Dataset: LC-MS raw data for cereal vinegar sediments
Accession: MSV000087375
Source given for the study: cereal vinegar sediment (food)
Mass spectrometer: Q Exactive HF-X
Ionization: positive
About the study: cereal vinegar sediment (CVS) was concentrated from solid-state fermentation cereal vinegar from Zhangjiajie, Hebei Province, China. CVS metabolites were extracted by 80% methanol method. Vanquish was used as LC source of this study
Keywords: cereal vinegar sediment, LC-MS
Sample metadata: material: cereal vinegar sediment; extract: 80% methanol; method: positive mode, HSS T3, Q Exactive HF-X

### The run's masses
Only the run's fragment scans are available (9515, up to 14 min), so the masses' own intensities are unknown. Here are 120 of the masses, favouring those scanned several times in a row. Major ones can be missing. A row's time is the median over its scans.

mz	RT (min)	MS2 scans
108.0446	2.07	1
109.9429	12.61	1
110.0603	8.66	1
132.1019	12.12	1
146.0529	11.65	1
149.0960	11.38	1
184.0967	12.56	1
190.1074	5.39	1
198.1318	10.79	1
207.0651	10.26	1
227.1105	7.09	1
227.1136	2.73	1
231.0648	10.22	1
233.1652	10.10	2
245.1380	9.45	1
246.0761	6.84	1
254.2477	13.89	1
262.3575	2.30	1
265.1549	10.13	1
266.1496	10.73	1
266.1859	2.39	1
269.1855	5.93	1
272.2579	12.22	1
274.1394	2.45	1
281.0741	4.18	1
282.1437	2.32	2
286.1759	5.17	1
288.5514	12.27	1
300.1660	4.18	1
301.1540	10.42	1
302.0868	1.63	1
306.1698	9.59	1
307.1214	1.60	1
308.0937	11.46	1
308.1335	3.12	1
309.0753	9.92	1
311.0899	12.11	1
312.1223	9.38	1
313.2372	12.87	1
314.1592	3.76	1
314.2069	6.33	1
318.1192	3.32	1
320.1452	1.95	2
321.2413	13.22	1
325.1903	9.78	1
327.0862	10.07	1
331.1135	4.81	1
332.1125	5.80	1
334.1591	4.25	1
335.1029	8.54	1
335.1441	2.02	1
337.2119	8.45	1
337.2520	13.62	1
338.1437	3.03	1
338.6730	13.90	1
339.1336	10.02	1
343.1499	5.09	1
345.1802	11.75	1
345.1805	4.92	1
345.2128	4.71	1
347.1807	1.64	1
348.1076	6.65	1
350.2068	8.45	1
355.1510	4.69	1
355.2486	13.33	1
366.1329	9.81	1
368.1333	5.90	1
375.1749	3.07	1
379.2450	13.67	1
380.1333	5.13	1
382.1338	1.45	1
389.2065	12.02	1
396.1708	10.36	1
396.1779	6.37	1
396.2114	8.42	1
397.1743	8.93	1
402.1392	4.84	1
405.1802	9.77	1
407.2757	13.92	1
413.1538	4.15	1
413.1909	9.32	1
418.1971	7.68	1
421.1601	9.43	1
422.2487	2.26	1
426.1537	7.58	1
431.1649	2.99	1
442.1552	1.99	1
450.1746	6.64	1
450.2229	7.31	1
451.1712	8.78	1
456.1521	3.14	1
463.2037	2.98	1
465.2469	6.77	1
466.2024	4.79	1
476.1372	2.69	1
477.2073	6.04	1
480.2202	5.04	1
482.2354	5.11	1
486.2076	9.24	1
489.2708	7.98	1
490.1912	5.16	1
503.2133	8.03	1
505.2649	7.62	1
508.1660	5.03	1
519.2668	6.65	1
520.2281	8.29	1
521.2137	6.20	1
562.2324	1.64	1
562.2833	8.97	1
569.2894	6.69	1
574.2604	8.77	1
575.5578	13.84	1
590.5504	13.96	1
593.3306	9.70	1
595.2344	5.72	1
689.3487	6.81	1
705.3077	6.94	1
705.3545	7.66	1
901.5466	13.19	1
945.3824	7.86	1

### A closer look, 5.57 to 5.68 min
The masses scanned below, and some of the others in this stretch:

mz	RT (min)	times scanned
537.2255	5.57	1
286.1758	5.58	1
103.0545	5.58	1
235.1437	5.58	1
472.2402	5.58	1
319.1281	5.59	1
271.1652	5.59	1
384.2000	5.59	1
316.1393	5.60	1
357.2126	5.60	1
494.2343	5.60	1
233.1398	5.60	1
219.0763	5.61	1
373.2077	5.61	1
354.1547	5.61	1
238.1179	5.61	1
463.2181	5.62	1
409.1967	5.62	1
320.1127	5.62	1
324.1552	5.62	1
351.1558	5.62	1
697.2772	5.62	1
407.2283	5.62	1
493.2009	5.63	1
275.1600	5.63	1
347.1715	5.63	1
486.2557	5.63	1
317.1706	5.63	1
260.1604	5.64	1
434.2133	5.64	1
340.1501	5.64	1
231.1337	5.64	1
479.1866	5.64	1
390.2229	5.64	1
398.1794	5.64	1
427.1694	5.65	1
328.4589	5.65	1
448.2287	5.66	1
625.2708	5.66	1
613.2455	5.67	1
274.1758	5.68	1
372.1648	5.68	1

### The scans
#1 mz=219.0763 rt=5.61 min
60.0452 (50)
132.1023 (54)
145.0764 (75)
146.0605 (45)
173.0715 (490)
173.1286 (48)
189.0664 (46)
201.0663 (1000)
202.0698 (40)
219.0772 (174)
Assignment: C11H11N2O3+; most likely C11H10N2O3 as [M+H]+. No structure assigned.
Annotated peaks: 60.0452 = C2H6NO+ | 145.0764 = C9H9N2+ | 146.0605 = C9H8NO+ | 173.0715 = C10H9N2O+ | 189.0664 = C10H9N2O2+ | 201.0663 = C11H9N2O2+ | 219.0772 = precursor

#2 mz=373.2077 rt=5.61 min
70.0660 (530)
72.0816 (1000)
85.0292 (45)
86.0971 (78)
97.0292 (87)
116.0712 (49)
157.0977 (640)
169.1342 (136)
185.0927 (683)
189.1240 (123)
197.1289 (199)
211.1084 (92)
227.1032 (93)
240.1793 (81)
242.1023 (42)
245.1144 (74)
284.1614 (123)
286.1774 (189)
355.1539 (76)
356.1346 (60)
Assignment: C16H29N4O6+; most likely C16H28N4O6 as [M+H]+. No structure assigned. Class: Polypeptides.
Annotated peaks: 70.0660 = C4H8N+ | 72.0816 = C4H10N+ | 85.0292 = C4H5O2+ | 86.0971 = C5H12N+ | 97.0292 = C5H5O2+ | 116.0712 = C5H10NO2+ | 157.0977 = C7H13N2O2+ | 169.1342 = C9H17N2O+ | 185.0927 = C8H13N2O3+ | 189.1240 = C8H17N2O3+ | 197.1289 = C10H17N2O2+ | 211.1084 = C10H15N2O3+ | 227.1032 = C10H15N2O4+ | 245.1144 = C10H17N2O5+ | 284.1614 = C13H22N3O4+ | 286.1774 = C13H24N3O4+
Possible structures for C16H28N4O6 [M+H]+ (probability): CC(NC(=O)C(NC(=O)C1CCCN1C(=O)C(N)CO)C(C)C)C(=O)O (in silico), p=18% | something else, p=82%

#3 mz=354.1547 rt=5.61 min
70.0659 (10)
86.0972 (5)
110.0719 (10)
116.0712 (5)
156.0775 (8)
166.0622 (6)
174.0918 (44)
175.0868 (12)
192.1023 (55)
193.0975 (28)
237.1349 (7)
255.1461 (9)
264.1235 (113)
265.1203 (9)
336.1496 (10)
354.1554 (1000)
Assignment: Mass differences fit C6H10O5 to 192.1023, C6H12O6 to 174.0918. Fragments with one fitting formula: 156.0775 C6H10N3O2+, 110.0719 C5H8N3+, 70.0659 C4H8N+. Formula: undetermined. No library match.

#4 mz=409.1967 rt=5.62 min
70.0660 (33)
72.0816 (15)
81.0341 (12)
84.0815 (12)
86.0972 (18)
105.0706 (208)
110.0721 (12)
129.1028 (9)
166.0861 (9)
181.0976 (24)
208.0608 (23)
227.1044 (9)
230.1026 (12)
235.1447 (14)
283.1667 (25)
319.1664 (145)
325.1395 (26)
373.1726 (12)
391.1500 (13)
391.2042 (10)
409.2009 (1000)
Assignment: Tentative composition C20H29N2O7+.
Annotated peaks: 70.0660 = C4H8N+ | 72.0816 = C4H10N+ | 81.0341 = C5H5O+ | 84.0815 = C5H10N+ | 86.0972 = C5H12N+ | 105.0706 = C8H9+ | 129.1028 = C6H13N2O+ | 166.0861 = C9H12NO2+ | 181.0976 = C9H13N2O2+ | 208.0608 = C10H10NO4+ | 227.1044 = C10H15N2O4+ | 230.1026 = C10H16NO5+ | 235.1447 = C13H19N2O2+ | 283.1667 = C14H23N2O4+ | 319.1664 = C17H23N2O4+ | 409.2009 = precursor

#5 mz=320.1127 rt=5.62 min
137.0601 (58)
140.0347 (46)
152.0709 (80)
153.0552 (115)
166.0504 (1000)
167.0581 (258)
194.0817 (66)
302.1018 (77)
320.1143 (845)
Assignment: The ion is C16H18NO6+.
Annotated peaks: 137.0601 = C8H9O2+ | 140.0347 = C6H6NO3+ | 152.0709 = C8H10NO2+ | 153.0552 = C8H9O3+ | 166.0504 = C8H8NO3+ | 167.0581 = C8H9NO3+• | 194.0817 = C10H12NO3+ | 320.1143 = precursor

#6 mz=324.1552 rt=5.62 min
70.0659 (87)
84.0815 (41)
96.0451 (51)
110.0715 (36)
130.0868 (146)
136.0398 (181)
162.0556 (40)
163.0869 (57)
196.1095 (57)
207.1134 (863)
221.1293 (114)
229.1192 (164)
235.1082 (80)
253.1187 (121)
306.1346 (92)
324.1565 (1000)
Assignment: The ion is C15H22N3O5+.
Annotated peaks: 70.0659 = C4H8N+ | 84.0815 = C5H10N+ | 96.0451 = C5H6NO+ | 110.0715 = C5H8N3+ | 130.0868 = C6H12NO2+ | 136.0398 = C7H6NO2+ | 162.0556 = C9H8NO2+ | 163.0869 = C9H11N2O+ | 196.1095 = C9H14N3O2+ | 207.1134 = C11H15N2O2+ | 221.1293 = C12H17N2O2+ | 229.1192 = C10H17N2O4+ | 235.1082 = C12H15N2O3+ | 253.1187 = C12H17N2O4+ | 324.1565 = precursor

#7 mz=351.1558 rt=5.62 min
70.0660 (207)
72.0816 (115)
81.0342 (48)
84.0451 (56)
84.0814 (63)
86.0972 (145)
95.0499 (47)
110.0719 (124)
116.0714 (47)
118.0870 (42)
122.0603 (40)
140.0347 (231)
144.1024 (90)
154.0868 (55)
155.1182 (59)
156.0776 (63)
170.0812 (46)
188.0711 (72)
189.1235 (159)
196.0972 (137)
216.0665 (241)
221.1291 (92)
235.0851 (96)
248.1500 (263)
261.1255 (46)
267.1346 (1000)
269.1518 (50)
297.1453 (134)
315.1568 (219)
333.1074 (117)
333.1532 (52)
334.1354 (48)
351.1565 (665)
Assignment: Fragments with one fitting formula: 156.0776 C6H10N3O2+, 155.1182 C8H15N2O+, 154.0868 C8H12NO2+, 144.1024 C7H14NO2+, 140.0347 C6H6NO3+, 110.0719 C5H8N3+, 86.0972 C5H12N+, 84.0814 C5H10N+, 84.0451 C4H6NO+, 72.0816 C4H10N+, 70.0660 C4H8N+. Possible markers: 70.0660 (proline immonium). Candidate ion formulas, none certain: C17H23N2O6+, score 0.10. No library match.

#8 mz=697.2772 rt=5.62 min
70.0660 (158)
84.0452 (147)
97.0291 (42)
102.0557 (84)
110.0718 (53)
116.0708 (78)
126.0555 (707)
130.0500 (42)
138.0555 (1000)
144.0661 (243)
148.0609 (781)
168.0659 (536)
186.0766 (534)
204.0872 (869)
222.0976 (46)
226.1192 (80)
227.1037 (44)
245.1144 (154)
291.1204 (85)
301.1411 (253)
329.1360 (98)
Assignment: The ion is C27H45N4O17+.
Annotated peaks: 70.0660 = C4H8N+ | 84.0452 = C4H6NO+ | 97.0291 = C5H5O2+ | 102.0557 = C4H8NO2+ | 110.0718 = C5H8N3+ | 116.0708 = C5H10NO2+ | 126.0555 = C6H8NO2+ | 130.0500 = C5H8NO3+ | 138.0555 = C7H8NO2+ | 144.0661 = C6H10NO3+ | 148.0609 = C5H10NO4+ | 168.0659 = C8H10NO3+ | 186.0766 = C8H12NO4+ | 204.0872 = C8H14NO5+ | 222.0976 = C8H16NO6+ | 226.1192 = C10H16N3O3+ | 227.1037 = C10H15N2O4+ | 245.1144 = C10H17N2O5+ | 291.1204 = C11H19N2O7+ | 301.1411 = C13H21N2O6+ | 329.1360 = C14H21N2O7+

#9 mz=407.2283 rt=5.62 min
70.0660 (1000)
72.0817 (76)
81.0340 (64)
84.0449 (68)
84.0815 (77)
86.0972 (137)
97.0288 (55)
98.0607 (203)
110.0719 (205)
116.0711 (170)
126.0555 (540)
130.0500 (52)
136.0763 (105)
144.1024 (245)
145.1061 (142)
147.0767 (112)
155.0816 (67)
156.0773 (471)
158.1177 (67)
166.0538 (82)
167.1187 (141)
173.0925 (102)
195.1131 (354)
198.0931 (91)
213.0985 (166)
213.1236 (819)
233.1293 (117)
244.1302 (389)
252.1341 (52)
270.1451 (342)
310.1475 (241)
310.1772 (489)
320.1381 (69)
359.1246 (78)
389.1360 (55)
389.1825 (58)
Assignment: C20H31N4O5+; most likely C20H30N4O5 as [M+H]+. No structure assigned.
Annotated peaks: 70.0660 = C4H8N+ | 72.0817 = C4H10N+ | 81.0340 = C5H5O+ | 84.0449 = C4H6NO+ | 84.0815 = C5H10N+ | 86.0972 = C5H12N+ | 97.0288 = C5H5O2+ | 98.0607 = C5H8NO+ | 110.0719 = C5H8N3+ | 116.0711 = C5H10NO2+ | 126.0555 = C6H8NO2+ | 130.0500 = C5H8NO3+ | 136.0763 = C8H10NO+ | 144.1024 = C7H14NO2+ | 147.0767 = C5H11N2O3+ | 155.0816 = C7H11N2O2+ | 156.0773 = C6H10N3O2+ | 158.1177 = C8H16NO2+ | 167.1187 = C9H15N2O+ | 173.0925 = C7H13N2O3+ | 195.1131 = C10H15N2O2+ | 198.0931 = C13H12NO+ | 213.0985 = C8H13N4O3+ | 213.1236 = C10H17N2O3+ | 233.1293 = C13H17N2O2+ | 244.1302 = C10H18N3O4+ | 270.1451 = C12H20N3O4+ | 310.1772 = C15H24N3O4+
Possible structures for C20H30N4O5 [M+H]+ (probability): O=C(O)C1CCCN1C(=O)C1CCCN1C(=O)C1CCCN1C(=O)C1CCCN1 (in silico), p=10% | something else, p=90%

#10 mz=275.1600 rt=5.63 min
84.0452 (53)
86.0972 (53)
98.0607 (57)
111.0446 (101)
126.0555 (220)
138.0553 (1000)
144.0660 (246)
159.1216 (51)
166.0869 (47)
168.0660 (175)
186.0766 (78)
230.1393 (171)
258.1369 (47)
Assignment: The ion is C12H23N2O5+.
Annotated peaks: 84.0452 = C4H6NO+ | 86.0972 = C5H12N+ | 98.0607 = C5H8NO+ | 111.0446 = C6H7O2+ | 126.0555 = C6H8NO2+ | 138.0553 = C7H8NO2+ | 144.0660 = C6H10NO3+ | 166.0869 = C9H12NO2+ | 186.0766 = C8H12NO4+ | 230.1393 = C11H20NO4+

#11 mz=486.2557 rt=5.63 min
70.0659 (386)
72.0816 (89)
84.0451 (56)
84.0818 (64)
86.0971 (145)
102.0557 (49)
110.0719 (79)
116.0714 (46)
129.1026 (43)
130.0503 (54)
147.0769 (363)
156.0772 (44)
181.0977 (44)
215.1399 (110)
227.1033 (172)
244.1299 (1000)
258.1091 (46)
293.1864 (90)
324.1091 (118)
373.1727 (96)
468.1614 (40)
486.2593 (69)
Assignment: C21H36N5O8+; most likely C21H35N5O8 as [M+H]+. No structure assigned.
Annotated peaks: 70.0659 = C4H8N+ | 72.0816 = C4H10N+ | 84.0451 = C4H6NO+ | 84.0818 = C5H10N+ | 86.0971 = C5H12N+ | 102.0557 = C4H8NO2+ | 110.0719 = C5H8N3+ | 116.0714 = C5H10NO2+ | 129.1026 = C6H13N2O+ | 130.0503 = C5H8NO3+ | 147.0769 = C5H11N2O3+ | 156.0772 = C6H10N3O2+ | 181.0977 = C9H13N2O2+ | 215.1399 = C10H19N2O3+ | 227.1033 = C10H15N2O4+ | 244.1299 = C10H18N3O4+ | 258.1091 = C10H16N3O5+ | 293.1864 = C16H25N2O3+ | 324.1091 = C15H18NO7+ | 373.1727 = C15H25N4O7+ | 486.2593 = precursor

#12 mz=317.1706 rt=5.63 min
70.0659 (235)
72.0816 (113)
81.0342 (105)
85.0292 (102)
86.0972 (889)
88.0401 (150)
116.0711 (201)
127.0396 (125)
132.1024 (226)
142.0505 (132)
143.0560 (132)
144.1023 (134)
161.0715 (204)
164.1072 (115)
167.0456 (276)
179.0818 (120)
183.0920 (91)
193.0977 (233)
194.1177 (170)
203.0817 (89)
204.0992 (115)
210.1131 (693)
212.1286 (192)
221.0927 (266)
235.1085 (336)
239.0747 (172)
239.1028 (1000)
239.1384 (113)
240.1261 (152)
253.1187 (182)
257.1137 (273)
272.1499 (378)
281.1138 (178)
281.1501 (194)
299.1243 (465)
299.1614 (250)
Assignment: The ion is C14H25N2O6+.
Annotated peaks: 70.0659 = C4H8N+ | 72.0816 = C4H10N+ | 81.0342 = C5H5O+ | 85.0292 = C4H5O2+ | 86.0972 = C5H12N+ | 88.0401 = C3H6NO2+ | 116.0711 = C5H10NO2+ | 127.0396 = C6H7O3+ | 132.1024 = C6H14NO2+ | 142.0505 = C6H8NO3+ | 144.1023 = C7H14NO2+ | 161.0715 = C9H9N2O+ | 164.1072 = C10H14NO+ | 167.0456 = C7H7N2O3+ | 183.0920 = C12H11N2+ | 194.1177 = C11H16NO2+ | 203.0817 = C11H11N2O2+ | 210.1131 = C11H16NO3+ | 212.1286 = C11H18NO3+ | 221.0927 = C11H13N2O3+ | 235.1085 = C12H15N2O3+ | 239.1028 = C11H15N2O4+ | 253.1187 = C12H17N2O4+ | 257.1137 = C11H17N2O5+ | 272.1499 = C13H22NO5+ | 281.1501 = C14H21N2O4+ | 299.1614 = C14H23N2O5+

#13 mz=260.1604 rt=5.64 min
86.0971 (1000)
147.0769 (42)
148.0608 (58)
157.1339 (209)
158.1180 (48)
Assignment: C11H22N3O4+; most likely C11H21N3O4 as [M+H]+. No structure assigned.
Annotated peaks: 86.0971 = C5H12N+ | 147.0769 = C5H11N2O3+ | 148.0608 = C5H10NO4+ | 157.1339 = C8H17N2O+ | 158.1180 = C8H16NO2+
Possible structures for C11H21N3O4 [M+H]+ (probability): Ala-Leu-Gly, CC(C)CC(NC(=O)C(C)N)C(=O)NCC(=O)O, p=34% | Ala-Ile-Gly, CCC(C)C(NC(=O)C(C)N)C(=O)NCC(=O)O, p=7% | something else, p=59%

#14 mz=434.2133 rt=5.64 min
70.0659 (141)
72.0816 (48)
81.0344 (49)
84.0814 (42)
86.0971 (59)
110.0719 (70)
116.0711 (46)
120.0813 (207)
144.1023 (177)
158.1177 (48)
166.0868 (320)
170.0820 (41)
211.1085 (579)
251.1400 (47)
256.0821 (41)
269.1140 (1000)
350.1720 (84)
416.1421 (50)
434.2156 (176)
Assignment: Tentative composition C18H32N3O9+. Another ion of the same compound would help confirm this.
Annotated peaks: 70.0659 = C4H8N+ | 72.0816 = C4H10N+ | 81.0344 = C5H5O+ | 84.0814 = C5H10N+ | 86.0971 = C5H12N+ | 110.0719 = C5H8N3+ | 116.0711 = C5H10NO2+ | 120.0813 = C8H10N+ | 144.1023 = C7H14NO2+ | 158.1177 = C8H16NO2+ | 166.0868 = C9H12NO2+ | 170.0820 = C8H12NO3+ | 211.1085 = C10H15N2O3+ | 251.1400 = C13H19N2O3+ | 256.0821 = C11H14NO6+ | 269.1140 = C12H17N2O5+ | 350.1720 = C17H24N3O5+ | 434.2156 = precursor

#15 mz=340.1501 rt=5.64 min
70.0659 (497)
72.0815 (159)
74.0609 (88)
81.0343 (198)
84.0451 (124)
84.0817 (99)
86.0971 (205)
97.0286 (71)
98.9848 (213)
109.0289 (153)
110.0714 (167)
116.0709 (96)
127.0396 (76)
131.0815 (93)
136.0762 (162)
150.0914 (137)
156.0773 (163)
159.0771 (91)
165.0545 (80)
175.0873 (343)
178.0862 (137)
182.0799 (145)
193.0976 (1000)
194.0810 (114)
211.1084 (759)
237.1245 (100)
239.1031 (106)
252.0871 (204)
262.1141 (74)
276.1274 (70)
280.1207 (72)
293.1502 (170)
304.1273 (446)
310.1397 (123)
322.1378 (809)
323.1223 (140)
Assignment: Mass differences fit C5H7NO3 to 211.1084. Fragments with one fitting formula: 159.0771 C6H11N2O3+, 156.0773 C6H10N3O2+, 136.0762 C8H10NO+, 131.0815 C5H11N2O2+, 127.0396 C6H7O3+, 116.0709 C5H10NO2+, 110.0714 C5H8N3+, 109.0289 C6H5O2+, 97.0286 C5H5O2+, 86.0971 C5H12N+, 84.0817 C5H10N+, 84.0451 C4H6NO+, 81.0343 C5H5O+, 74.0609 C3H8NO+, 72.0815 C4H10N+, 70.0659 C4H8N+. Possible markers: 136.0762 (tyrosine immonium), 110.0714 (histidine immonium), 86.0971 (leucine or isoleucine immonium). Formula: undetermined. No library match.

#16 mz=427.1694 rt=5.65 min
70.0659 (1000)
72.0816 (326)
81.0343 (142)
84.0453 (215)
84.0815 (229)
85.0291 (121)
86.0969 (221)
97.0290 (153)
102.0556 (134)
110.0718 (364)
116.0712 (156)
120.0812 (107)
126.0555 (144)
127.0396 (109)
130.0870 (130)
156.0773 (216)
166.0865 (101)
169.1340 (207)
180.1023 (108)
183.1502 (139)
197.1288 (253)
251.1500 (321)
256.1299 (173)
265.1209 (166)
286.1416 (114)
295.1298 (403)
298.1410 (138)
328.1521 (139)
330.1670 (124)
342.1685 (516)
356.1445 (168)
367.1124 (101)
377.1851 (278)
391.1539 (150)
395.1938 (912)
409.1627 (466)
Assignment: Mass differences fit C5H8O4 to 295.1298. Fragments with one fitting formula: 169.1340 C9H17N2O+, 156.0773 C6H10N3O2+, 130.0870 C6H12NO2+, 127.0396 C6H7O3+, 126.0555 C6H8NO2+, 120.0812 C8H10N+, 116.0712 C5H10NO2+, 110.0718 C5H8N3+, 102.0556 C4H8NO2+, 97.0290 C5H5O2+, 86.0969 C5H12N+, 85.0291 C4H5O2+, 84.0815 C5H10N+, 84.0453 C4H6NO+, 81.0343 C5H5O+, 72.0816 C4H10N+, 70.0659 C4H8N+. Possible markers: 110.0718 (histidine immonium), 86.0969 (leucine or isoleucine immonium), 84.0815 (lysine or pipecolate immonium). Formula: undetermined. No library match.

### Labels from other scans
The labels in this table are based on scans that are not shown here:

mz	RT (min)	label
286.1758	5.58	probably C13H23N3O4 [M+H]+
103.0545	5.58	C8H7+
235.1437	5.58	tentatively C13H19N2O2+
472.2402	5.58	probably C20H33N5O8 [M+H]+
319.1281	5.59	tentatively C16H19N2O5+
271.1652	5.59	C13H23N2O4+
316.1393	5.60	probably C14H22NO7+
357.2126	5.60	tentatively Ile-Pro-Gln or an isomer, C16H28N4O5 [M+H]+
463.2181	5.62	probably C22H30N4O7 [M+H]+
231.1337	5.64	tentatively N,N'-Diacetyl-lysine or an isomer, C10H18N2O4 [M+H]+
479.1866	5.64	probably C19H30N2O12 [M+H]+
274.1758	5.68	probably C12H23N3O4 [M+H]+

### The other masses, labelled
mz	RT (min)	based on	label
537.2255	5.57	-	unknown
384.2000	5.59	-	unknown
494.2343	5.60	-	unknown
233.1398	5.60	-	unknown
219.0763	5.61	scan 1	probably C11H10N2O3 [M+H]+
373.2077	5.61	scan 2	probably C16H28N4O6 [M+H]+
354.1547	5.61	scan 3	unknown
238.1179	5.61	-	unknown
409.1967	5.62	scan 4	tentatively C20H29N2O7+
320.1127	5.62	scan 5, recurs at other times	C16H18NO6+ (perhaps background, or a peak's tail)
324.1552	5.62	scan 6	C15H22N3O5+
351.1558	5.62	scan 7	unknown
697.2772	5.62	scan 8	C27H45N4O17+
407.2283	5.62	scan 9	probably C20H30N4O5 [M+H]+
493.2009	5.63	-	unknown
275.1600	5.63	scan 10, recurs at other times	C12H23N2O5+ (perhaps background, or a peak's tail)
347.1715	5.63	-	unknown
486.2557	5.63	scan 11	probably C21H35N5O8 [M+H]+
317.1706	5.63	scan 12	C14H25N2O6+
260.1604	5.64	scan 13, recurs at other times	probably C11H21N3O4 [M+H]+ (perhaps background, or a peak's tail)
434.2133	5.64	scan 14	tentatively C18H32N3O9+
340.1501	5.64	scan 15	unknown
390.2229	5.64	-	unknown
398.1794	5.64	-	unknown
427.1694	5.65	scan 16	unknown
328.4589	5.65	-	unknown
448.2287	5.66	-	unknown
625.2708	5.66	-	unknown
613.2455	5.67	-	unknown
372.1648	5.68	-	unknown